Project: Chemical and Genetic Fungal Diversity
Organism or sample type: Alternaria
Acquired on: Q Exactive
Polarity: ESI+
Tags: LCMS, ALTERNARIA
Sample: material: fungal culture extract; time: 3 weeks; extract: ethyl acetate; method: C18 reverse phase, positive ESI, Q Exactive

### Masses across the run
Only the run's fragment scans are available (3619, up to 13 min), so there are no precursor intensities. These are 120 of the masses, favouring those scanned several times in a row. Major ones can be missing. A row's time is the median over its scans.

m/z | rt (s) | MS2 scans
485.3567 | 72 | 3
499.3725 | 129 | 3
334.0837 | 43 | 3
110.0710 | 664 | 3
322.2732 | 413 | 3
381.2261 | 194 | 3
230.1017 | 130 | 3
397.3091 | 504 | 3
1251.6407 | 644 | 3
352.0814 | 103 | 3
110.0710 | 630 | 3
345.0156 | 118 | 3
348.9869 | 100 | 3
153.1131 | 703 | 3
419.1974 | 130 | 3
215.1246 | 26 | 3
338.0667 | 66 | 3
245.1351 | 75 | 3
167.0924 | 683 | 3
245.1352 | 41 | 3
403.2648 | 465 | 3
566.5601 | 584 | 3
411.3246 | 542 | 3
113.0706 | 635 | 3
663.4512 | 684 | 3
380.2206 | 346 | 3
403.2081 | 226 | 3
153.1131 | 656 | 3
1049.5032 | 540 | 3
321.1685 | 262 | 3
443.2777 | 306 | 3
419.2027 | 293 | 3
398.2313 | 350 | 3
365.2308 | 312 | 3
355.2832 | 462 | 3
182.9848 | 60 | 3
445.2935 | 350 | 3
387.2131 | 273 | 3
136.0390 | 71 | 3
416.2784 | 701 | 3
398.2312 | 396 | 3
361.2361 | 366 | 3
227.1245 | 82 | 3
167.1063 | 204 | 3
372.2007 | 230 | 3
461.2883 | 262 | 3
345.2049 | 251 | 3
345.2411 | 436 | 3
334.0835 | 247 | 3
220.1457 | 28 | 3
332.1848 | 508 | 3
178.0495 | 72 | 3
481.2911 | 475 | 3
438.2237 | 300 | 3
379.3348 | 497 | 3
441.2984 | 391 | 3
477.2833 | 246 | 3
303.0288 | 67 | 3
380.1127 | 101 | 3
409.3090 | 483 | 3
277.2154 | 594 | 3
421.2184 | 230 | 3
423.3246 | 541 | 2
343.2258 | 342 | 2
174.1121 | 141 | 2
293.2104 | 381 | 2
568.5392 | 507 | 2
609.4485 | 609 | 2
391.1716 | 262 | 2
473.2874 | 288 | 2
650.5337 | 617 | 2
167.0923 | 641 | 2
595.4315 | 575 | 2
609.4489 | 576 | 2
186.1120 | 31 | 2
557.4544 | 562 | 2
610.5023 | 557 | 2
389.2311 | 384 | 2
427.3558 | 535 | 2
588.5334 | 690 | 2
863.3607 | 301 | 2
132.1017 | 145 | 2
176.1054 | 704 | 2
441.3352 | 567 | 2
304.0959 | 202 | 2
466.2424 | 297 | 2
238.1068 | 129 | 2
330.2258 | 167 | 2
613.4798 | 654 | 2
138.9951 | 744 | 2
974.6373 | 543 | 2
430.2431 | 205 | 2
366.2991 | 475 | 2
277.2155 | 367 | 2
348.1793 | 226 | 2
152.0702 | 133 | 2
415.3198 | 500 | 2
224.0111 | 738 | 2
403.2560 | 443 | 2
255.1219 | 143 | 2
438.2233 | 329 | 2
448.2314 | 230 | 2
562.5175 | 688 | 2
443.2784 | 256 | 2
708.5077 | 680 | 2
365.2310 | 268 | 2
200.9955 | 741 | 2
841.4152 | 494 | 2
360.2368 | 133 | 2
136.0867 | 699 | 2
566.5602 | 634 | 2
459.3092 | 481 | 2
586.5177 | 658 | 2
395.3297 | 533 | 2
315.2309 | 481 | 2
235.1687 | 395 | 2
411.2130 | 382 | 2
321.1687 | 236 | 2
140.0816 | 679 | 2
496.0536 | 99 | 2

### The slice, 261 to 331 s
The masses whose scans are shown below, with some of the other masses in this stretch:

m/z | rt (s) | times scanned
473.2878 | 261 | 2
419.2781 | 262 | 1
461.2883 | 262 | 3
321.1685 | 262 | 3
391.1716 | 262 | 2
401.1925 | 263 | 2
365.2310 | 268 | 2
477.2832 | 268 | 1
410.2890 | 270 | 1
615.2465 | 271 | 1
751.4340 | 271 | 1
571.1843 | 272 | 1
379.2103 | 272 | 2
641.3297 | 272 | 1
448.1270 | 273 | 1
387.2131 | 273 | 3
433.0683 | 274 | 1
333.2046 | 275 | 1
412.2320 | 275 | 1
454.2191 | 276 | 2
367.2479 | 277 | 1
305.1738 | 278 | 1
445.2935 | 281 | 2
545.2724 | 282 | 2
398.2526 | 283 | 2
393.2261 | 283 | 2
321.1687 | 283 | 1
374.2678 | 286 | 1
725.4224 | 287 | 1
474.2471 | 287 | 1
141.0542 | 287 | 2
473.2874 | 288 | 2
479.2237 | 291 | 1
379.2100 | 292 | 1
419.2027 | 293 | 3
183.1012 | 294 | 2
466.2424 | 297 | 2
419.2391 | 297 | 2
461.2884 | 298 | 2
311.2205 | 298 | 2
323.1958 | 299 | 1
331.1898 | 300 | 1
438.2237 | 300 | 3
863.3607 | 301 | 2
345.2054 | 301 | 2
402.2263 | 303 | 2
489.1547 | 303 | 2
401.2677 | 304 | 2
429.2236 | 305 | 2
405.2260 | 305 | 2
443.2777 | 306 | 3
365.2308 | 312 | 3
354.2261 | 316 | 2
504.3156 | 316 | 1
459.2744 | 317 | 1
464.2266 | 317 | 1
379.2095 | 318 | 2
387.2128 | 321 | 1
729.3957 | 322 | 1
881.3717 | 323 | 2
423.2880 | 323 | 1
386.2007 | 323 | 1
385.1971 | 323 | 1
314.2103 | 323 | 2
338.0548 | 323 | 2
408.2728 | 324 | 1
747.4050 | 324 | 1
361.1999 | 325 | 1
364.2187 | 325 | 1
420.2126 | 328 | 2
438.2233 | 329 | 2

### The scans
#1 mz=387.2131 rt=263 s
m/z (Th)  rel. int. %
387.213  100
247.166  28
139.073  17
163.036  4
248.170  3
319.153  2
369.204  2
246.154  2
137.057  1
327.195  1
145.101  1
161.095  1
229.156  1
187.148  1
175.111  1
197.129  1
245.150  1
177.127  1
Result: Likely formula C21H32O5 ([M+Na]+, ion C21H32NaO5+). Estimated probability 0.85.
Peak formulas, by exact mass: 137.057: C6H10NaO2+ | 139.073: C6H12NaO2+ | 163.036: C7H8NaO3+ | 247.166: C14H24NaO2+ | 369.204: C21H30NaO4+ loss of H2O | 387.213: precursor

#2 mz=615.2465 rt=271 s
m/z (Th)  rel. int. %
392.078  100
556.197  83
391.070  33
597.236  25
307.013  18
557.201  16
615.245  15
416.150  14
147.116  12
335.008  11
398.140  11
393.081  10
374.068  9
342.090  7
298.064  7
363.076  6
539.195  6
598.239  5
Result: Losses from the precursor: H2O to 597.236. By mass alone: 147.116 C11H15+. Candidate ion formulas, none certain: C30H39N4O8S+, score 0.22; C38H35N2O6+, score 0.20. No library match.

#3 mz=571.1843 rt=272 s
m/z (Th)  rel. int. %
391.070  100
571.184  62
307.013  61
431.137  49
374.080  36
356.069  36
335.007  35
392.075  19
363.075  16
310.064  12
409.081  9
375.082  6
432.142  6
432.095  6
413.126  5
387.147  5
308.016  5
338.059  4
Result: Candidate ion formulas, none certain: C27H31N4O8S+, score 0.15. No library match.

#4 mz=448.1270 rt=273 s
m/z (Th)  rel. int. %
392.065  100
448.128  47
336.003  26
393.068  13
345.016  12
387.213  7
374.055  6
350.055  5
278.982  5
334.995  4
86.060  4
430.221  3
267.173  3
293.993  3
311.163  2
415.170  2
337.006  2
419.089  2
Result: Likely metal adduct ion. Estimated probability 0.50.

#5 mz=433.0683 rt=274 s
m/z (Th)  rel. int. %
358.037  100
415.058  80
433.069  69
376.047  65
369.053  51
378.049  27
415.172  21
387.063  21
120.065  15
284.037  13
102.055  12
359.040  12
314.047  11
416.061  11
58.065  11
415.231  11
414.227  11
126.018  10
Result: Likely formula C19H16N2O8S ([M+H]+, ion C19H17N2O8S+). This scan alone may not settle the call. Estimated probability 0.71.
Peak formulas, by exact mass: 58.065: C3H8N+ | 102.055: C4H8NO2+ | 126.018: C5H4NO3+ | 284.037: C15H10NO3S+ | 314.047: C16H12NO4S+ | 358.037: C17H12NO6S+ loss of C2H5NO2 | 369.053: C18H13N2O5S+ loss of CH2O2 + H2O | 376.047: C17H14NO7S+ loss of C2H3NO | 378.049: C16H14N2O7S+• | 387.063: C18H15N2O6S+ loss of CH2O2 | 415.058: C19H15N2O7S+ loss of H2O | 433.069: precursor

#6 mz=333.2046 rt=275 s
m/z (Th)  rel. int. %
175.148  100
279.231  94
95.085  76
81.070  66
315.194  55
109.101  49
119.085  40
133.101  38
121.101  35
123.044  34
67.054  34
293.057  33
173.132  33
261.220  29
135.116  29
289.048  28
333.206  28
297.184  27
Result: Likely formula C20H28O4 ([M+H]+, ion C20H29O4+). This scan alone may not settle the call. Estimated probability 0.73.
Peak formulas, by exact mass: 67.054: C5H7+ | 81.070: C6H9+ | 95.085: C7H11+ | 109.101: C8H13+ | 119.085: C9H11+ | 123.044: C7H7O2+ | 133.101: C10H13+ | 135.116: C10H15+ | 173.132: C13H17+ | 175.148: C13H19+ | 261.220: C18H29O+ loss of C2O3 | 297.184: C20H25O2+ loss of 2 H2O | 315.194: C20H27O3+ loss of H2O | 333.206: precursor

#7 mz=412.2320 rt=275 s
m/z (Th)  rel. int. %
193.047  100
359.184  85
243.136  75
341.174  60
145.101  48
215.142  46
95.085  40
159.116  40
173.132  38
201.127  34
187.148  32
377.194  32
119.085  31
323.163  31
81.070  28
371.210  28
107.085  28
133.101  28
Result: Likely formula C21H30O7 ([M+NH4]+, ion C21H34NO7+). Estimated probability 0.95.
Peak formulas, by exact mass: 81.070: C6H9+ | 95.085: C7H11+ | 107.085: C8H11+ | 119.085: C9H11+ | 133.101: C10H13+ | 145.101: C11H13+ | 159.116: C12H15+ | 173.132: C13H17+ | 187.148: C14H19+ | 201.127: C14H17O+ | 215.142: C15H19O+ | 323.163: C21H23O3+ | 341.174: C21H25O4+ | 359.184: C21H27O5+ loss of 2 H2O + NH3 | 377.194: C21H29O6+ loss of H2O + NH3

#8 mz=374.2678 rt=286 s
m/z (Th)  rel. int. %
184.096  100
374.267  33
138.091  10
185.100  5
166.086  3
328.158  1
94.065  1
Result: Best formula C23H35NO3 as [M+H]+; not identified further.
Peak formulas, by exact mass: 138.091: C8H12NO+ | 184.096: C9H14NO3+ | 374.267: precursor

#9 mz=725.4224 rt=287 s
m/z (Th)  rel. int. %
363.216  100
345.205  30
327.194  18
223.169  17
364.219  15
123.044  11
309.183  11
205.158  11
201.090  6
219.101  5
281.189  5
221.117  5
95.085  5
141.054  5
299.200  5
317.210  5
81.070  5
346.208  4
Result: The ion is C42H61O10+. Estimated probability 0.92.
Peak formulas, by exact mass: 81.070: C6H9+ | 95.085: C7H11+ | 123.044: C7H7O2+ | 141.054: C7H9O3+ | 201.090: C13H13O2+ | 205.158: C14H21O+ | 219.101: C13H15O3+ | 221.117: C13H17O3+ | 223.169: C14H23O2+ | 281.189: C20H25O+ | 299.200: C20H27O2+ | 309.183: C21H25O2+ | 317.210: C20H29O3+ | 327.194: C21H27O3+ | 345.205: C21H29O4+ | 363.216: C21H31O5+

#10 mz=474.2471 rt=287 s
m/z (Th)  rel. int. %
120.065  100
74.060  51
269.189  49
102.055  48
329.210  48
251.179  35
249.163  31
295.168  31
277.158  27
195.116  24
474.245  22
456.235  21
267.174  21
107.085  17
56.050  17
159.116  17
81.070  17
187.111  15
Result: Ion formula probably C26H36NO7+. Estimated probability 0.85.
Peak formulas, by exact mass: 56.050: C3H6N+ | 74.060: C3H8NO+ | 81.070: C6H9+ | 102.055: C4H8NO2+ | 107.085: C8H11+ | 120.065: C4H10NO3+ | 159.116: C12H15+ | 187.111: C13H15O+ | 195.116: C15H15+ | 249.163: C19H21+ | 251.179: C19H23+ | 267.174: C19H23O+ | 269.189: C19H25O+ | 277.158: C20H21O+ | 295.168: C20H23O2+ | 329.210: C21H29O3+ | 474.245: precursor

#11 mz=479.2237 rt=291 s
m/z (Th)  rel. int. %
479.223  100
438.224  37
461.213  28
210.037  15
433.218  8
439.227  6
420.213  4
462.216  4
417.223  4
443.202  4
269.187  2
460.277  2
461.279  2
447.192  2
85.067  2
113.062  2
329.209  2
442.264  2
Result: Likely formula C23H36O9 ([M+Na]+, ion C23H36NaO9+). Estimated probability 0.91.
Peak formulas, by exact mass: 269.187: C17H26NaO+ | 329.209: C21H29O3+ | 417.223: C22H34NaO6+ loss of CH2O3 | 420.213: C23H32O7+• | 433.218: C22H34NaO7+ loss of CH2O2 | 438.224: C23H34O8+• | 461.213: C23H34NaO8+ loss of H2O | 479.223: precursor

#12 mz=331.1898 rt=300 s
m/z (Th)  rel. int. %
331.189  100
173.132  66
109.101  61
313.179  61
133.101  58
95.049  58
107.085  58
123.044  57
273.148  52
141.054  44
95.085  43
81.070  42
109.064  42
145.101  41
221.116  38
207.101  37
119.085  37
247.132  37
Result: The ion is C20H27O4+. Estimated probability 1.00.
Peak formulas, by exact mass: 81.070: C6H9+ | 95.049: C6H7O+ | 95.085: C7H11+ | 107.085: C8H11+ | 109.064: C7H9O+ | 109.101: C8H13+ | 119.085: C9H11+ | 123.044: C7H7O2+ | 133.101: C10H13+ | 141.054: C7H9O3+ | 145.101: C11H13+ | 173.132: C13H17+ | 207.101: C12H15O3+ | 221.116: C13H17O3+ | 247.132: C15H19O3+ loss of C5H8O | 273.148: C17H21O3+ loss of C3H6O | 313.179: C20H25O3+ loss of H2O | 331.189: precursor

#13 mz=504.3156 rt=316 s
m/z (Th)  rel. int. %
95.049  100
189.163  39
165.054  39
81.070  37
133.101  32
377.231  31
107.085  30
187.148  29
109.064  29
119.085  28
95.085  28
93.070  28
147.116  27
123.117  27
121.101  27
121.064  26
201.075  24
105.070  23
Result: Likely formula C25H42O9 ([M+NH4]+, ion C25H46NO9+). This ion alone may not settle the call. Estimated probability 0.92.
Peak formulas, by exact mass: 81.070: C6H9+ | 93.070: C7H9+ | 95.049: C6H7O+ | 95.085: C7H11+ | 105.070: C8H9+ | 107.085: C8H11+ | 109.064: C7H9O+ | 119.085: C9H11+ | 121.064: C8H9O+ | 123.117: C9H15+ | 133.101: C10H13+ | 147.116: C11H15+ | 165.054: C9H9O3+ | 187.148: C14H19+ | 189.163: C14H21+ | 201.075: C9H13O5+ | 377.231: C22H33O5+

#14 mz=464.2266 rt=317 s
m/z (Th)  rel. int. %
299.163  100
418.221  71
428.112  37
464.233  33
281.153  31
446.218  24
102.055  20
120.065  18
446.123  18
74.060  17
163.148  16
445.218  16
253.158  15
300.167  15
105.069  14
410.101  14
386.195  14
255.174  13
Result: Likely formula C24H33NO8 ([M+H]+, ion C24H34NO8+). Estimated probability 0.94.
Peak formulas, by exact mass: 74.060: C3H8NO+ | 102.055: C4H8NO2+ | 105.069: C8H9+ | 120.065: C4H10NO3+ | 163.148: C12H19+ | 253.158: C18H21O+ | 255.174: C18H23O+ | 281.153: C19H21O2+ | 299.163: C19H23O3+ | 386.195: C22H28NO5+ loss of C2H6O3 | 418.221: C23H32NO6+ loss of CH2O2

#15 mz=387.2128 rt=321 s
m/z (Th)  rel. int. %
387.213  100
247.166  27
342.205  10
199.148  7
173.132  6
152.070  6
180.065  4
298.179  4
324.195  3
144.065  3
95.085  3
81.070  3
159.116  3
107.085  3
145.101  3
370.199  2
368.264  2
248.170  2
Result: Likely formula C21H32O5 ([M+Na]+, ion C21H32NaO5+). Estimated probability 0.75.
Peak formulas, by exact mass: 81.070: C6H9+ | 95.085: C7H11+ | 107.085: C8H11+ | 145.101: C11H13+ | 159.116: C12H15+ | 173.132: C13H17+ | 199.148: C15H19+ | 247.166: C14H24NaO2+ | 387.213: precursor

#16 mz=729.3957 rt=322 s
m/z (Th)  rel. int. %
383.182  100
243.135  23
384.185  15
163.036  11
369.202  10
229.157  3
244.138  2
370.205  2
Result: Ion formula probably C42H58NaO9+. This ion alone may not settle the call. Estimated probability 0.83.
Peak formulas, by exact mass: 163.036: C7H8NaO3+ | 243.135: C14H20NaO2+ | 369.202: C21H30NaO4+ | 383.182: C21H28NaO5+

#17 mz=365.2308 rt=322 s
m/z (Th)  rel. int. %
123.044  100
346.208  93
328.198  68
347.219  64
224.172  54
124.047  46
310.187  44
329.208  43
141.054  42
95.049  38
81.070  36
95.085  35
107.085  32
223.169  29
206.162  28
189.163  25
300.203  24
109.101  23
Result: Likely formula C21H32O5 ([M+H]+, ion C21H33O5+).

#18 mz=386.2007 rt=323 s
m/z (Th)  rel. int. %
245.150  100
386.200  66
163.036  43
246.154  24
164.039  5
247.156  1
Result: Likely formula C21H30O5 ([M+Na]+, ion C21H30NaO5+). The selected precursor is its M+1 isotope peak. Estimated probability 0.79.

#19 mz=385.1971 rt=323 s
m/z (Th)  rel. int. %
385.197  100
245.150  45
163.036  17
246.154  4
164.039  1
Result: Likely formula C21H30O5 ([M+Na]+, ion C21H30NaO5+). Estimated probability 0.72.
Peak formulas, by exact mass: 163.036: C7H8NaO3+ | 245.150: C14H22NaO2+ | 385.197: precursor
Candidates for C21H30O5 [M+Na]+, with the chance of each: Talarolutin A, CC1CC(=O)C2=C(O1)OC1(C)CCC3C(C)(C)C(O)CC(=O)C3(C)C1C2 (6%) | CC1CC(=O)C2=C(O1)OC1(C)CCC3(O)C(C)(C)CCC(=O)C3(C)C1C2 (4%) | something else (90%)

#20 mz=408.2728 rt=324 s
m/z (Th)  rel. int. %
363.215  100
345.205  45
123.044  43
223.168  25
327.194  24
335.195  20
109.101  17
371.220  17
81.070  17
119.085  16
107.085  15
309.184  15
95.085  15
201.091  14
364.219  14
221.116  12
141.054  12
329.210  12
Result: Likely formula C23H34O5 ([M+NH4]+, ion C23H38NO5+). Estimated probability 0.92. Class: Prenol lipids.
Peak formulas, by exact mass: 81.070: C6H9+ | 95.085: C7H11+ | 107.085: C8H11+ | 109.101: C8H13+ | 119.085: C9H11+ | 123.044: C7H7O2+ | 141.054: C7H9O3+ | 201.091: C13H13O2+ | 221.116: C13H17O3+ | 223.168: C14H23O2+ | 309.184: C21H25O2+ | 327.194: C21H27O3+ | 329.210: C21H29O3+ | 345.205: C21H29O4+ | 363.215: C21H31O5+ loss of C2H7N

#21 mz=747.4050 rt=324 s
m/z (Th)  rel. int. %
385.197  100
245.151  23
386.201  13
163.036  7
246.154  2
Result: Elutes with scan 19, and together they fit one molecule, C21H30O5, as [M+Na]+ there and [2M+Na]+ here. The ion is then C42H60NaO10+.
Peak formulas, by exact mass: 163.036: C7H8NaO3+ | 245.151: C14H22NaO2+ | 385.197: C21H30NaO5+

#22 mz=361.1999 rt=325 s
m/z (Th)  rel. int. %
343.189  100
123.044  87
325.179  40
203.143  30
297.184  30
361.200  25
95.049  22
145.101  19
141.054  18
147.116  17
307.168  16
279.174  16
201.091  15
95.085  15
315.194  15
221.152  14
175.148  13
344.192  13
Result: The ion is C21H29O5+. Estimated probability 1.00. Class: Prenol lipids.
Peak formulas, by exact mass: 95.049: C6H7O+ | 95.085: C7H11+ | 123.044: C7H7O2+ | 141.054: C7H9O3+ | 145.101: C11H13+ | 147.116: C11H15+ | 175.148: C13H19+ | 201.091: C13H13O2+ | 203.143: C14H19O+ | 221.152: C14H21O2+ | 279.174: C20H23O+ | 297.184: C20H25O2+ loss of CH2O2 + H2O | 307.168: C21H23O2+ loss of 3 H2O | 315.194: C20H27O3+ loss of CH2O2 | 325.179: C21H25O3+ loss of 2 H2O | 343.189: C21H27O4+ loss of H2O | 361.200: precursor

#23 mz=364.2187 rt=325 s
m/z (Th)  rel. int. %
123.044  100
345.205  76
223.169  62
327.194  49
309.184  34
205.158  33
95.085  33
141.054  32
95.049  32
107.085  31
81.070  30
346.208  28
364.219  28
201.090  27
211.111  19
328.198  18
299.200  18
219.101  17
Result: Likely formula C21H30O5 ([M+H]+, ion C21H31O5+). The selected precursor is its M+1 isotope peak. Estimated probability 0.84.

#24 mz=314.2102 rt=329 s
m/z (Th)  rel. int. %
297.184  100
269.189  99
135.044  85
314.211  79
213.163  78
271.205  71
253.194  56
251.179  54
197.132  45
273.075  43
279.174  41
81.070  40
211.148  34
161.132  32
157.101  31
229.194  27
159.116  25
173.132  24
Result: The ion is C20H28NO2+. Estimated probability 0.97.
Peak formulas, by exact mass: 81.070: C6H9+ | 135.044: C8H7O2+ | 157.101: C12H13+ | 159.116: C12H15+ | 161.132: C12H17+ | 173.132: C13H17+ | 197.132: C15H17+ | 211.148: C16H19+ | 213.163: C16H21+ | 229.194: C17H25+ loss of C3H3NO2 | 251.179: C19H23+ loss of CH5NO2 | 253.194: C19H25+ loss of CH3NO2 | 269.189: C19H25O+ loss of CH3NO | 271.205: C19H27O+ loss of HNCO | 279.174: C20H23O+ loss of H2O + NH3 | 297.184: C20H25O2+ loss of NH3 | 314.211: precursor

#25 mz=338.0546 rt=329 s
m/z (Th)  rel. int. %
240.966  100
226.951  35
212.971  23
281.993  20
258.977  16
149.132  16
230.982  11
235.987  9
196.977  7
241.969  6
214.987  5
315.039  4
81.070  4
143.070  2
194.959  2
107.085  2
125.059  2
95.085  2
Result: Likely inorganic or metal-containing ion. Estimated probability 0.80.

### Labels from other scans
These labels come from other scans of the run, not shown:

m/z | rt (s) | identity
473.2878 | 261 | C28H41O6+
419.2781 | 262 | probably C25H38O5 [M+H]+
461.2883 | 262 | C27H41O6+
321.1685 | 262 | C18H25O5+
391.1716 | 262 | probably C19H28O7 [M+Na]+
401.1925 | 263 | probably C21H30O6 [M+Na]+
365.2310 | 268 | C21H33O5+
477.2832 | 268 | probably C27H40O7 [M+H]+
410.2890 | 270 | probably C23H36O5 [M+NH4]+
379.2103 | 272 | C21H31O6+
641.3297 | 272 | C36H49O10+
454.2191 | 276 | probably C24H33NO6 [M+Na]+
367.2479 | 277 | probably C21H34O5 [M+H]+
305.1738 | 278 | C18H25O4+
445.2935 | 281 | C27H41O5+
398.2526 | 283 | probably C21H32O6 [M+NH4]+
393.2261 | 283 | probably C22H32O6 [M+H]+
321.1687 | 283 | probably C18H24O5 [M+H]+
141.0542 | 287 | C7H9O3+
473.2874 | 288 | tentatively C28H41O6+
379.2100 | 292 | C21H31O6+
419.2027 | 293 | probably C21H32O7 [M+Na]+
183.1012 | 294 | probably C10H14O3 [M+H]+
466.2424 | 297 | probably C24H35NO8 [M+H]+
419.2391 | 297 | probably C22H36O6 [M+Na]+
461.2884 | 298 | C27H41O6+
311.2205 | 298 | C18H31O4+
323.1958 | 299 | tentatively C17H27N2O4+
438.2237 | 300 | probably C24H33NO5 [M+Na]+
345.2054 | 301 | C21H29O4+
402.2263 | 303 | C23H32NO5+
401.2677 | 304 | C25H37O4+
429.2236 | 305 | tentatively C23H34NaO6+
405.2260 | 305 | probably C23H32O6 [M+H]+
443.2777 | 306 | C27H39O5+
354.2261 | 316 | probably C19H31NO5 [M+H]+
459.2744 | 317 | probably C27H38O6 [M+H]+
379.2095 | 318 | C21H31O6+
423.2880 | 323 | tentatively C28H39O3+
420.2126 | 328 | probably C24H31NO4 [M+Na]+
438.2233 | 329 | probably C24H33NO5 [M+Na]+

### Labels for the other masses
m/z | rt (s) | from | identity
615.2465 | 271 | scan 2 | unassigned
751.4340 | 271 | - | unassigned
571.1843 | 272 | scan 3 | unassigned
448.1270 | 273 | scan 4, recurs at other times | probably a metal adduct ion (perhaps background, or a peak's tail)
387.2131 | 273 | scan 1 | probably C21H32O5 [M+Na]+
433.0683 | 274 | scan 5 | probably C19H16N2O8S [M+H]+
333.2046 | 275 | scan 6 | probably C20H28O4 [M+H]+
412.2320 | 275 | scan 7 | probably C21H30O7 [M+NH4]+
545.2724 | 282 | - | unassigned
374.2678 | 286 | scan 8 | probably C23H35NO3 [M+H]+
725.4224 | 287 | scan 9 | C42H61O10+
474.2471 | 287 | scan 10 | tentatively C26H36NO7+
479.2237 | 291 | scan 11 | probably C23H36O9 [M+Na]+
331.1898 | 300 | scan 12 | C20H27O4+
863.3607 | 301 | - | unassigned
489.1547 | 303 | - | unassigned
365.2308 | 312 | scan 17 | probably C21H32O5 [M+H]+
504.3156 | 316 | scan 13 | probably C25H42O9 [M+NH4]+
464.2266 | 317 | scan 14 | probably C24H33NO8 [M+H]+
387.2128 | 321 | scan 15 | probably C21H32O5 [M+Na]+
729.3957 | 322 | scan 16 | tentatively C42H58NaO9+
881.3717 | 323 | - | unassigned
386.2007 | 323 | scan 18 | perhaps an isotope peak of C21H30NaO5+
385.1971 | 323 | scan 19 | probably C21H30O5 [M+Na]+
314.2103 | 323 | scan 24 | C20H28NO2+
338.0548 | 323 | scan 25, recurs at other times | probably an inorganic or metal-containing ion (perhaps background, or a peak's tail)
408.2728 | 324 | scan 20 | probably C23H34O5 [M+NH4]+
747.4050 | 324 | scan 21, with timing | probably [2M+Na]+ of the molecule that gives 385.1971 (C21H30O5)
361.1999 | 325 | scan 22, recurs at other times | C21H29O5+ (perhaps background, or a peak's tail)
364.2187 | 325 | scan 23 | perhaps an isotope peak of C21H31O5+

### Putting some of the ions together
- At 323 s, 2 masses probably come from one molecule, C21H30O5: 385.1971 [M+Na]+ and 747.4050 [2M+Na]+.